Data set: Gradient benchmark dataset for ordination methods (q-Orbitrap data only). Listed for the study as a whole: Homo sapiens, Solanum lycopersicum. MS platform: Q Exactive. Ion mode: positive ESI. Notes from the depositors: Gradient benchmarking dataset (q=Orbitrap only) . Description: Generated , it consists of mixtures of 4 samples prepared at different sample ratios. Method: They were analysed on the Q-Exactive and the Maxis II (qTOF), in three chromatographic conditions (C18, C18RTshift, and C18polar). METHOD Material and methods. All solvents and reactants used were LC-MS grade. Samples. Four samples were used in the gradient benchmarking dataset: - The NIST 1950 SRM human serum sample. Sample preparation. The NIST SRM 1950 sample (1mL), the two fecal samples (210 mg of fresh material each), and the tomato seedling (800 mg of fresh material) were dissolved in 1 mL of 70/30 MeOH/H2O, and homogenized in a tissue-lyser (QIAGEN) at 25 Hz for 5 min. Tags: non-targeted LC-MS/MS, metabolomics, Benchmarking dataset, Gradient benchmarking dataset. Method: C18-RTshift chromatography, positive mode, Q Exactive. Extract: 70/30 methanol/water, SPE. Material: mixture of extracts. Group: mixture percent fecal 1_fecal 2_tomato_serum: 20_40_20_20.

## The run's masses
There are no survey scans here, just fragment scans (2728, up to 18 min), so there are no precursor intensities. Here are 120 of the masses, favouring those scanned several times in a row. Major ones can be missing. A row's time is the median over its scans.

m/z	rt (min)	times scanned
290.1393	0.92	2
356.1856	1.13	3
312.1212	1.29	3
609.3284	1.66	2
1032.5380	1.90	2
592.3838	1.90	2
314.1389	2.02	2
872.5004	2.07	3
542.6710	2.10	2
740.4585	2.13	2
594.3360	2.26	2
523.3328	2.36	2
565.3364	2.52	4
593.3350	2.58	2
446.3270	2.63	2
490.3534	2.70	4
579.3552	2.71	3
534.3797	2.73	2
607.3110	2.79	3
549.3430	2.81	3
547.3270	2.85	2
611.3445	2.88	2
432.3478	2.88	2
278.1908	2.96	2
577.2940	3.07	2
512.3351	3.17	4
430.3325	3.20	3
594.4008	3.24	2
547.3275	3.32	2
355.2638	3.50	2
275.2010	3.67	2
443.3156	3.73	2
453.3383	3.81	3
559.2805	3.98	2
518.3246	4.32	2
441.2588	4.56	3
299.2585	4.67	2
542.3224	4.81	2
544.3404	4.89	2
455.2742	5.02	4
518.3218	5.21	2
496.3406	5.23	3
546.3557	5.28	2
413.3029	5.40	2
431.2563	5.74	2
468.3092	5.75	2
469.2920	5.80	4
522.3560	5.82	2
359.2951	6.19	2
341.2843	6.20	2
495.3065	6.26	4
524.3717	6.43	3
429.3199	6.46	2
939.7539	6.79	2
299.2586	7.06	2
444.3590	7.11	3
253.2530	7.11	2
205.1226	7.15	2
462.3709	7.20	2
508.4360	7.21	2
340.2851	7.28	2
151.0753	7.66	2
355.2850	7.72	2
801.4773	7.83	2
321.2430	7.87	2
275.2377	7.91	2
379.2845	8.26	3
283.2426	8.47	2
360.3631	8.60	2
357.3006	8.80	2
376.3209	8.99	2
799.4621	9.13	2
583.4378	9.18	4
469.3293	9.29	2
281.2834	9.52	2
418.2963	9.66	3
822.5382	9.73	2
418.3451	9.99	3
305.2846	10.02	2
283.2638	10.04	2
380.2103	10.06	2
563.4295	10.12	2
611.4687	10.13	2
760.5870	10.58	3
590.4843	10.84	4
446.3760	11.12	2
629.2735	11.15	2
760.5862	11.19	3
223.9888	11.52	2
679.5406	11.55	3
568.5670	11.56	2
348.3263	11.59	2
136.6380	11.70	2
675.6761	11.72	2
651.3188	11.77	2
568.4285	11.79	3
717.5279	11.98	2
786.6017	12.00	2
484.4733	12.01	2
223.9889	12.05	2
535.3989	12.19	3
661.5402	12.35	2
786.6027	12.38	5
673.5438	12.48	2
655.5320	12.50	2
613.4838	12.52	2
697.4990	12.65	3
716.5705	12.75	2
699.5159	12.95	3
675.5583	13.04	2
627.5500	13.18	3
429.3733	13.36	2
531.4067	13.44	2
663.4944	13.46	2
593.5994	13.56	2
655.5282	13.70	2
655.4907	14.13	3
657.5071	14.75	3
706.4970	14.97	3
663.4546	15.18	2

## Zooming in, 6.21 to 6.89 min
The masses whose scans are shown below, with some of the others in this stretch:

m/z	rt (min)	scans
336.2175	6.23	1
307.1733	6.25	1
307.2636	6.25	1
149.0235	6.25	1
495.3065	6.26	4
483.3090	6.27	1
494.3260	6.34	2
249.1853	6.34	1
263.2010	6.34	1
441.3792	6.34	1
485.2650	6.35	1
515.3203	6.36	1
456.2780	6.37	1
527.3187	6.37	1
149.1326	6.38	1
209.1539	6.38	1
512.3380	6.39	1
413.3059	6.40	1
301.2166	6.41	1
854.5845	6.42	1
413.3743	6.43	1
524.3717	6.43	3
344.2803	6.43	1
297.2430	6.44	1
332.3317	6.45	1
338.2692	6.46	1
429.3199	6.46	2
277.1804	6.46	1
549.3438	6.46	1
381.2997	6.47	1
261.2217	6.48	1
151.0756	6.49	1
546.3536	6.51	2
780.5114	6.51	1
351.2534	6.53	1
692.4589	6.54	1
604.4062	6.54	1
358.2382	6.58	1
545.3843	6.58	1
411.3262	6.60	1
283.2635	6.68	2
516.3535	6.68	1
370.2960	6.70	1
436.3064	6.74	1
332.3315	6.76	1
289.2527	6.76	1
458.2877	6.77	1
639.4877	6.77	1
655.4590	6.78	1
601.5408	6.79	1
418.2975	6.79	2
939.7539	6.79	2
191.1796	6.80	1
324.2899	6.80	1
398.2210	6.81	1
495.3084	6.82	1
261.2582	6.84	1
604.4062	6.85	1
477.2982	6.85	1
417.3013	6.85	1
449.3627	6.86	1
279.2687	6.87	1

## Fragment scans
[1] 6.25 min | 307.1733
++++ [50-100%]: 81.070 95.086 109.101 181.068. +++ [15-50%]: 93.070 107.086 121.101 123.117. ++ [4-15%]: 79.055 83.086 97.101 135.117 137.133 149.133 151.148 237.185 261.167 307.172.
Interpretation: The ion is C18H27O2S+. (p = 0.96). Likely class: Organooxygen compounds.
Fragment ions:
307.172: C18H27O2S+ precursor
261.167: C17H25S+ (CH2O2 lost)
237.185: C15H25O2+ (C3H2S lost)
181.068: C10H13OS+ (C8H14O lost)
151.148: C11H19+ (C7H8O2S lost)
149.133: C11H17+ (C7H10O2S lost)
137.133: C10H17+ (C8H10O2S lost)
123.117: C9H15+ (C9H12O2S lost)
109.101: C8H13+ (C10H14O2S lost)
107.086: C8H11+
97.101: C7H13+
95.086: C7H11+
93.070: C7H9+
83.086: C6H11+
81.070: C6H9+
79.055: C6H7+

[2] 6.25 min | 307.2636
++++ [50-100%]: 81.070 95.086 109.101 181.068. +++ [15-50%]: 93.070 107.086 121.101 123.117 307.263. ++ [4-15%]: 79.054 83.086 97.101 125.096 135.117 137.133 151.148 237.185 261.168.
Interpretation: Likely formula C20H34O2 ([M+H]+, ion C20H35O2+). (p = 0.79).
Fragment ions:
307.263: C20H35O2+ precursor
237.185: C15H25O2+ (C5H10 lost)
151.148: C11H19+ (C9H16O2 lost)
137.133: C10H17+ (C10H18O2 lost)
125.096: C8H13O+ (C12H22O lost)
123.117: C9H15+ (C11H20O2 lost)
109.101: C8H13+ (C12H22O2 lost)
107.086: C8H11+
97.101: C7H13+
95.086: C7H11+
93.070: C7H9+
83.086: C6H11+
81.070: C6H9+
79.054: C6H7+

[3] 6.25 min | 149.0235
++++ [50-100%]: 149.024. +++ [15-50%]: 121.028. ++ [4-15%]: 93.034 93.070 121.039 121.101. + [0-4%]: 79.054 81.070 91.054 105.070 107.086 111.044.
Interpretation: The ion is C8H5O3+. Possibly formed in the source. (p = 1.00).
Fragment ions:
149.024: C8H5O3+ precursor
121.028: C7H5O2+ (CO lost)
93.034: C6H5O+ (C2O2 lost)

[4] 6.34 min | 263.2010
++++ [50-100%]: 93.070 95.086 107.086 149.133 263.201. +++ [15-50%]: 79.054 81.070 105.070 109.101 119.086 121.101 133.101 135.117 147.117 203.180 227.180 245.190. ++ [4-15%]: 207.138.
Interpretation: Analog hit: FA 18:3;O | [M+H-H2O]+ | delta -14.0157 | -CH2. Ion formula C17H27O2+. The scaffold is a hypothesis.
Fragment ions:
263.201: C17H27O2+ precursor
245.190: C17H25O+ (H2O lost)
227.180: C17H23+ (2 H2O lost)
207.138: C13H19O2+ (C4H8 lost)
203.180: C15H23+ (C2H4O2 lost)
149.133: C11H17+ (C6H10O2 lost)
147.117: C11H15+ (C6H12O2 lost)
119.086: C9H11+ (C8H16O2 lost)
109.101: C8H13+ (C9H14O2 lost)
107.086: C8H11+ (C9H16O2 lost)
105.070: C8H9+ (C9H18O2 lost)
95.086: C7H11+ (C10H16O2 lost)
93.070: C7H9+ (C10H18O2 lost)
81.070: C6H9+ (C11H18O2 lost)
79.054: C6H7+ (C11H20O2 lost)

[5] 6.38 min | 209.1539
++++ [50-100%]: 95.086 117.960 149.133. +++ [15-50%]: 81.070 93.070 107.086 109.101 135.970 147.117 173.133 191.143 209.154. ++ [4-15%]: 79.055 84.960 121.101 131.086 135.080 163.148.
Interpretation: The ion is C13H21O2+. (p = 1.00).
Fragment ions:
209.154: C13H21O2+ precursor
191.143: C13H19O+ (H2O lost)
173.133: C13H17+ (2 H2O lost)
163.148: C12H19+ (CH2O2 lost)
149.133: C11H17+ (C2H4O2 lost)
147.117: C11H15+ (C2H6O2 lost)
135.080: C9H11O+ (C4H10O lost)
131.086: C10H11+
109.101: C8H13+ (C5H8O2 lost)
107.086: C8H11+ (C5H10O2 lost)
95.086: C7H11+ (C6H10O2 lost)
93.070: C7H9+ (C6H12O2 lost)
81.070: C6H9+ (C7H12O2 lost)
79.055: C6H7+ (C7H14O2 lost)

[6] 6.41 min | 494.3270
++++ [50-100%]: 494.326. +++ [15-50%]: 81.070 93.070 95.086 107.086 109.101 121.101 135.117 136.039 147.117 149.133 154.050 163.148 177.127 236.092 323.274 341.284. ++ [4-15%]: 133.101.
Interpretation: Tentative composition C31H44NO4+. (p = 0.81).
Fragment ions:
494.326: C31H44NO4+ precursor
341.284: C24H37O+ (C7H7NO3 lost)
323.274: C24H35+ (C7H9NO4 lost)
236.092: C12H14NO4+
177.127: C12H17O+
163.148: C12H19+
154.050: C7H8NO3+
149.133: C11H17+
147.117: C11H15+
136.039: C7H6NO2+
109.101: C8H13+
107.086: C8H11+
95.086: C7H11+
93.070: C7H9+
81.070: C6H9+

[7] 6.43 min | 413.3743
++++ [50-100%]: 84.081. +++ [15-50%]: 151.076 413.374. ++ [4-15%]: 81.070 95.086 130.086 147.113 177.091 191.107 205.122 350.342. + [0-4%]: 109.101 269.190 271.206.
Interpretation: Likely formula C24H48N2O3 ([M+H]+, ion C24H49N2O3+). (p = 0.99). Likely class: Carboxylic acids and derivatives.
Candidates for C24H48N2O3 [M+H]+, with the chance of each:
2-amino-6-(octadecanoylamino)hexanoic acid, CCCCCCCCCCCCCCCCCC(=O)NCCCCC(N)C(=O)O (0.43)
Lys-C18:0, CCCCCCCCCCCCCCCCCC(=O)NC(CCCCN)C(=O)O (0.35)
something else (0.22)
Fragment ions:
413.374: C24H49N2O3+ precursor
350.342: C23H44NO+ (CH5NO2 lost)
205.122: C13H17O2+
191.107: C12H15O2+
177.091: C11H13O2+
151.076: C9H11O2+
147.113: C6H15N2O2+
130.086: C6H12NO2+
95.086: C7H11+
84.081: C5H10N+
81.070: C6H9+

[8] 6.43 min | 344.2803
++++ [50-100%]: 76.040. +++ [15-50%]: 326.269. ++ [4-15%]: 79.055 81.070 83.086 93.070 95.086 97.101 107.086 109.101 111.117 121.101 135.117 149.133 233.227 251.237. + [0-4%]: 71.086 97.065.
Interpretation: The ion is C19H38NO4+. (p = 1.00).
Fragment ions:
326.269: C19H36NO3+ (H2O lost)
251.237: C17H31O+ (C2H7NO3 lost)
233.227: C17H29+
149.133: C11H17+
111.117: C8H15+
109.101: C8H13+
107.086: C8H11+
97.101: C7H13+
95.086: C7H11+
93.070: C7H9+
83.086: C6H11+
81.070: C6H9+
79.055: C6H7+
76.040: C2H6NO2+

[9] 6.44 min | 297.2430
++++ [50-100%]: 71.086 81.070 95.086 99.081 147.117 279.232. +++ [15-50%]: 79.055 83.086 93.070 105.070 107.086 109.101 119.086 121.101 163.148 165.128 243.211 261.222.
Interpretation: The ion is C18H33O3+. (p = 1.00).
Fragment ions:
279.232: C18H31O2+ (H2O lost)
261.222: C18H29O+ (2 H2O lost)
243.211: C18H27+ (3 H2O lost)
165.128: C11H17O+ (C7H16O2 lost)
163.148: C12H19+ (C6H14O3 lost)
147.117: C11H15+
119.086: C9H11+
109.101: C8H13+ (C10H20O3 lost)
107.086: C8H11+ (C10H22O3 lost)
105.070: C8H9+
99.081: C6H11O+ (C12H22O2 lost)
95.086: C7H11+
93.070: C7H9+
83.086: C6H11+
81.070: C6H9+
79.055: C6H7+
71.086: C5H11+

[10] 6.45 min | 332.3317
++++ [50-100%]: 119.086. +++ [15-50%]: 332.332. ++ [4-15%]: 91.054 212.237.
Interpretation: The ion is C23H42N+. (p = 1.00). Likely class: Benzene and substituted derivatives.
Fragment ions:
332.332: C23H42N+ precursor
212.237: C14H30N+ (C9H12 lost)
119.086: C9H11+
91.054: C7H7+

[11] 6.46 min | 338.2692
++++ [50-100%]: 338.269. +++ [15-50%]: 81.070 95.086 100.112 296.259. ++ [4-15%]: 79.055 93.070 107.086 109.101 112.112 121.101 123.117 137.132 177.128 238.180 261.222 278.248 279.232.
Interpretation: The ion is C20H36NO3+. (p = 1.00).
Fragment ions:
338.269: C20H36NO3+ precursor
296.259: C18H34NO2+ (C2H2O lost)
279.232: C18H31O2+ (C2H5NO lost)
278.248: C18H32NO+ (C2H4O2 lost)
261.222: C18H29O+ (C2H7NO2 lost)
238.180: C14H24NO2+ (C6H12O lost)
177.128: C12H17O+ (C8H19NO2 lost)
137.132: C10H17+
123.117: C9H15+
112.112: C7H14N+
109.101: C8H13+
107.086: C8H11+
100.112: C6H14N+
95.086: C7H11+
93.070: C7H9+
81.070: C6H9+
79.055: C6H7+

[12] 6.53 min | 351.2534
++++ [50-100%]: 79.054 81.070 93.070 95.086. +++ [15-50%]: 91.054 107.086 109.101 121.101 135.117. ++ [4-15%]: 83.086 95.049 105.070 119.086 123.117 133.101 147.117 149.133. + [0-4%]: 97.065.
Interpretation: The ion is C21H35O4+. (p = 0.96).
Fragment ions:
149.133: C11H17+
147.117: C11H15+
123.117: C9H15+
119.086: C9H11+
109.101: C8H13+
107.086: C8H11+
105.070: C8H9+
95.086: C7H11+
95.049: C6H7O+
93.070: C7H9+
91.054: C7H7+
83.086: C6H11+
81.070: C6H9+
79.054: C6H7+

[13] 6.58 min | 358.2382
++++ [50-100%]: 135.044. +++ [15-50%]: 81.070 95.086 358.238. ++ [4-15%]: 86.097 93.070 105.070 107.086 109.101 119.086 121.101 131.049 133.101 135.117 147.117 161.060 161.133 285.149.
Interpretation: The ion is C22H32NO3+. (p = 1.00). Likely class: Benzodioxoles.
Fragment ions:
358.238: C22H32NO3+ precursor
285.149: C18H21O3+ (C4H11N lost)
161.133: C12H17+ (C10H15NO3 lost)
161.060: C10H9O2+ (C12H23NO lost)
147.117: C11H15+
135.044: C8H7O2+
131.049: C9H7O+
119.086: C9H11+
109.101: C8H13+
107.086: C8H11+
105.070: C8H9+
95.086: C7H11+
93.070: C7H9+
86.097: C5H12N+
81.070: C6H9+

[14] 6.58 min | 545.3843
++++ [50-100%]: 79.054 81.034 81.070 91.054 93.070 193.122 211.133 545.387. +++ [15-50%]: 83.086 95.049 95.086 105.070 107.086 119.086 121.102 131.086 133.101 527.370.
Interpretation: The ion is C33H53O6+. (p = 0.94).
Fragment ions:
545.387: C33H53O6+ precursor
211.133: C12H19O3+
193.122: C12H17O2+
131.086: C10H11+
119.086: C9H11+
107.086: C8H11+
105.070: C8H9+
95.086: C7H11+
95.049: C6H7O+
93.070: C7H9+
91.054: C7H7+
83.086: C6H11+
81.070: C6H9+
81.034: C5H5O+
79.054: C6H7+

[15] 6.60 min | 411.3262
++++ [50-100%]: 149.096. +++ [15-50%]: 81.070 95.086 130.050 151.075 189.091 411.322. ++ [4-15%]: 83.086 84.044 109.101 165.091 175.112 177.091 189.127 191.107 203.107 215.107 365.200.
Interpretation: The ion is C28H43O2+. Another ion of the same compound would help confirm this. (p = 0.94).
Fragment ions:
411.322: C28H43O2+ precursor
215.107: C14H15O2+ (C14H28 lost)
203.107: C13H15O2+
191.107: C12H15O2+
189.127: C13H17O+
189.091: C12H13O2+
177.091: C11H13O2+
175.112: C12H15O+
165.091: C10H13O2+
151.075: C9H11O2+
149.096: C10H13O+
109.101: C8H13+
95.086: C7H11+
83.086: C6H11+
81.070: C6H9+

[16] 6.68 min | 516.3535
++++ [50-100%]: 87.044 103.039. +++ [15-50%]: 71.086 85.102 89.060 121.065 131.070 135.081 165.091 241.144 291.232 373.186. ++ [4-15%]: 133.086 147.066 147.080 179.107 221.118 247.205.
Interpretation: Tentatively CCCCCCCCCc1ccc(OCCOCCOCCOCCOCCOCC(=O)O)cc1 or a related isomer (C27H46O8, [M+NH4]+). (p = 0.52).
Candidates for C27H46O8 [M+NH4]+, with the chance of each:
CCCCCCCCCc1ccc(OCCOCCOCCOCCOCCOCC(=O)O)cc1 (0.31)
CCC(C)CCC(CC)c1ccc(OCCOCCOCCOCCOCCOCC(=O)O)cc1 (0.08)
something else (0.61)
Fragment ions:
373.186: C18H29O8+ (C9H21N lost)
291.232: C19H31O2+
247.205: C17H27O+
241.144: C13H21O4+
221.118: C13H17O3+
179.107: C11H15O2+
165.091: C10H13O2+
147.080: C10H11O+
147.066: C6H11O4+
135.081: C9H11O+
131.070: C6H11O3+
121.065: C8H9O+
103.039: C4H7O3+
87.044: C4H7O2+
85.102: C6H13+
71.086: C5H11+

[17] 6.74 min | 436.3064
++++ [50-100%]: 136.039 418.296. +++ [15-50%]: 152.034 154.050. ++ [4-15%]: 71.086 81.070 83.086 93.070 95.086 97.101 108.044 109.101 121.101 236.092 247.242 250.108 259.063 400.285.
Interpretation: The ion is C25H42NO5+. (p = 1.00). Likely class: Benzene and substituted derivatives.
Fragment ions:
418.296: C25H40NO4+ (H2O lost)
400.285: C25H38NO3+ (2 H2O lost)
250.108: C13H16NO4+ (C12H26O lost)
247.242: C18H31+ (C7H11NO5 lost)
236.092: C12H14NO4+
154.050: C7H8NO3+
152.034: C7H6NO3+
136.039: C7H6NO2+
109.101: C8H13+
108.044: C6H6NO+
97.101: C7H13+
95.086: C7H11+
93.070: C7H9+
83.086: C6H11+
81.070: C6H9+
71.086: C5H11+

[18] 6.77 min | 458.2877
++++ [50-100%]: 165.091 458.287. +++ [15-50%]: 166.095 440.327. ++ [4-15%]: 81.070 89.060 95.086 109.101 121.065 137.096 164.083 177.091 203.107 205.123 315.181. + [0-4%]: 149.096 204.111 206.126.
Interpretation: Likely formula C25H41NO5 ([M+Na]+, ion C25H41NNaO5+). Another ion of the same compound would help confirm this. (p = 0.88).
Fragment ions:
458.287: C25H41NNaO5+ precursor
205.123: C13H17O2+
203.107: C13H15O2+
177.091: C11H13O2+
165.091: C10H13O2+
137.096: C9H13O+
121.065: C8H9O+
109.101: C8H13+
95.086: C7H11+
81.070: C6H9+

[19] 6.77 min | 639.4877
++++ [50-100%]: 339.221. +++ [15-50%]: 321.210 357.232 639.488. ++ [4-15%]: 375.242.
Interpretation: Candidate ion formulas, none certain: C36H68N2O5P+ 0.14.

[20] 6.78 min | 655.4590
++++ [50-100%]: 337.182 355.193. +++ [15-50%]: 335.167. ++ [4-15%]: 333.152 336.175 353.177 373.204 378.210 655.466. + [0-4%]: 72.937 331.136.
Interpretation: Candidate ion formulas, none certain: C41H59N4O3+ 0.17.

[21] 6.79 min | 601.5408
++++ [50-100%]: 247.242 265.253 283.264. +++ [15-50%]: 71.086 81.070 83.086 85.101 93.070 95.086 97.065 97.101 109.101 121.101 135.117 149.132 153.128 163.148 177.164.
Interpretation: Tentative composition C36H73O6+. (p = 0.56).
Fragment ions:
283.264: C18H35O2+
265.253: C18H33O+
247.242: C18H31+
177.164: C13H21+
163.148: C12H19+
153.128: C10H17O+
149.132: C11H17+
109.101: C8H13+
97.101: C7H13+
97.065: C6H9O+
95.086: C7H11+
93.070: C7H9+
85.101: C6H13+
83.086: C6H11+
81.070: C6H9+
71.086: C5H11+

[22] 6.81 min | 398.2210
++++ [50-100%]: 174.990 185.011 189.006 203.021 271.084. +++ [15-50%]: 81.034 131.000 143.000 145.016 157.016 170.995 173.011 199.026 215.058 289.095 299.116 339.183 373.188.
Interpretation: Small ions: 81.034 C5H5O+. Candidate ion formulas, none certain: C17H36NO7S+ 0.10.

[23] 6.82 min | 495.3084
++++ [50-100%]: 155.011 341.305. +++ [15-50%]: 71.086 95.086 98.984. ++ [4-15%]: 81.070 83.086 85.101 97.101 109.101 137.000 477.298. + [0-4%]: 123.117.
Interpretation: The ion is C24H48O8P+. (p = 0.93). Likely class: Glycerophospholipids.
Fragment ions:
477.298: C24H46O7P+ (H2O lost)
341.305: C21H41O3+ (C3H7O5P lost)
155.011: C3H8O5P+
137.000: C3H6O4P+
109.101: C8H13+
98.984: H4O4P+
97.101: C7H13+
95.086: C7H11+
85.101: C6H13+
83.086: C6H11+
81.070: C6H9+
71.086: C5H11+

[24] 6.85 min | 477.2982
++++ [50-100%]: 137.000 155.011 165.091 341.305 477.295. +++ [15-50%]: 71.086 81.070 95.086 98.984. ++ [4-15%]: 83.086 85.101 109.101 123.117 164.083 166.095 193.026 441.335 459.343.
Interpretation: Small ions: 123.117 C9H15+, 109.101 C8H13+, 95.086 C7H11+, 85.101 C6H13+, 83.086 C6H11+, 81.070 C6H9+, 71.086 C5H11+. Candidate ion formulas, none certain: C24H46O7P+ 0.37.

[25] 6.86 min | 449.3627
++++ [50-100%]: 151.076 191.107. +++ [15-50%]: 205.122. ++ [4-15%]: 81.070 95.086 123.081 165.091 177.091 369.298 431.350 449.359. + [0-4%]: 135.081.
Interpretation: The ion is C28H49O4+. (p = 0.99). Likely class: Prenol lipids.
Fragment ions:
449.359: C28H49O4+ precursor
205.122: C13H17O2+
191.107: C12H15O2+
177.091: C11H13O2+
165.091: C10H13O2+
151.076: C9H11O2+
123.081: C8H11O+
95.086: C7H11+
81.070: C6H9+

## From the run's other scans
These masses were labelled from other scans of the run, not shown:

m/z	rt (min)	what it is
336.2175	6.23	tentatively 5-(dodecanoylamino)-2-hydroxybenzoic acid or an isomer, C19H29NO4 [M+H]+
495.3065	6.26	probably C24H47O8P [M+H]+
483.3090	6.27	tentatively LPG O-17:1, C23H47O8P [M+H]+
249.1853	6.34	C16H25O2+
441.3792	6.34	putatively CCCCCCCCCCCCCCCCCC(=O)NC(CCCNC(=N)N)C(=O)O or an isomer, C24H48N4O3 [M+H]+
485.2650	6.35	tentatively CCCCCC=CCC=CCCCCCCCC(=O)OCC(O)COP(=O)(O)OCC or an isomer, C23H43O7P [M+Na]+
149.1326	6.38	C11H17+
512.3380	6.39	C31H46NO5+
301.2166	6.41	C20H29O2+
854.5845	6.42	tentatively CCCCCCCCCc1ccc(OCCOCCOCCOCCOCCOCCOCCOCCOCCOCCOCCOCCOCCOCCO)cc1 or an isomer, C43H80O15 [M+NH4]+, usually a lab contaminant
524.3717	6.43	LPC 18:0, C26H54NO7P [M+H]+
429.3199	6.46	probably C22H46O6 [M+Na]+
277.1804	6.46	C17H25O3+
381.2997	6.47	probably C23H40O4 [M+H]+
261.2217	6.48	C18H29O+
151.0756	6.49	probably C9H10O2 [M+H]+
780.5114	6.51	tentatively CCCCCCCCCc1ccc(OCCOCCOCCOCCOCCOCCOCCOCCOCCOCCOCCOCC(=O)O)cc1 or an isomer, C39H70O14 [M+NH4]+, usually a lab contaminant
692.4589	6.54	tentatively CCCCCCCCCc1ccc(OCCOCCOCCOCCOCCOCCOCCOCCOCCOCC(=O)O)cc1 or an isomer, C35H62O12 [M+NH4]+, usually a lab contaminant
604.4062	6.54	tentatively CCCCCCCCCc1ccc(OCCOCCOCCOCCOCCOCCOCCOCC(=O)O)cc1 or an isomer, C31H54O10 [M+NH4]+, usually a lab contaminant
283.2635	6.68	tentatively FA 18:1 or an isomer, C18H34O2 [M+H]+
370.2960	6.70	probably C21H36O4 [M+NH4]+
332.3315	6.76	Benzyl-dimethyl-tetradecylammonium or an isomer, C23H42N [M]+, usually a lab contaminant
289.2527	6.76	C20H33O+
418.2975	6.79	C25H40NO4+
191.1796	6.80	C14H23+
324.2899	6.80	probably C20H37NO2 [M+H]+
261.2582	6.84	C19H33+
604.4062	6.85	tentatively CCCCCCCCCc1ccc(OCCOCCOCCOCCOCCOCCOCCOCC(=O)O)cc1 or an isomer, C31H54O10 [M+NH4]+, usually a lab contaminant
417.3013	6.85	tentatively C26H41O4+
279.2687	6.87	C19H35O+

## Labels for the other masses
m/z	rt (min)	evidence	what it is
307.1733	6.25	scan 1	C18H27O2S+
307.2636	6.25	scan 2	probably C20H34O2 [M+H]+
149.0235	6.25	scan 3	C8H5O3+
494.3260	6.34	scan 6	tentatively C31H44NO4+
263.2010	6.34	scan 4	C17H27O2+
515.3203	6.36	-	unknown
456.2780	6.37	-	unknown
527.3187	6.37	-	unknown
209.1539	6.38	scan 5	C13H21O2+
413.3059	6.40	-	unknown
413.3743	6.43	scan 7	probably C24H48N2O3 [M+H]+
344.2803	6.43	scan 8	C19H38NO4+
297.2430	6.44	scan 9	C18H33O3+
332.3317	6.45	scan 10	C23H42N+
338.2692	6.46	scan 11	C20H36NO3+
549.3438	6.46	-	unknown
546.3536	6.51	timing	probably [M+Na]+ of the molecule that gives 524.3717 (LPC 18:0)
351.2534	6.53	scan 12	C21H35O4+
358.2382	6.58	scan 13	C22H32NO3+
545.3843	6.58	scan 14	C33H53O6+
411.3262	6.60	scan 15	probably C28H43O2+
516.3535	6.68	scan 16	tentatively CCCCCCCCCc1ccc(OCCOCCOCCOCCOCCOCC(=O)O)cc1 or an isomer, C27H46O8 [M+NH4]+, usually a lab contaminant
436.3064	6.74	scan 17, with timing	probably [M+H]+ of the molecule that gives 458.2877 (C25H41NO5)
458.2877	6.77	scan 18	probably C25H41NO5 [M+Na]+
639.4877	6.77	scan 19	unknown
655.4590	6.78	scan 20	unknown
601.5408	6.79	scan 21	tentatively C36H73O6+
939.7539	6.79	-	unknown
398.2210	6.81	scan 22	unknown
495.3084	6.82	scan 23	C24H48O8P+
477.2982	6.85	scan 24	unknown
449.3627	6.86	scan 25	C28H49O4+

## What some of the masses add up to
- At 6.43 min, 2 masses probably come from one molecule, LPC 18:0 (C26H54NO7P): 524.3717 [M+H]+ and 546.3536 [M+Na]+.
- At 6.77 min, 2 masses probably come from one molecule, C25H41NO5: 458.2877 [M+Na]+ and 436.3064 [M+H]+.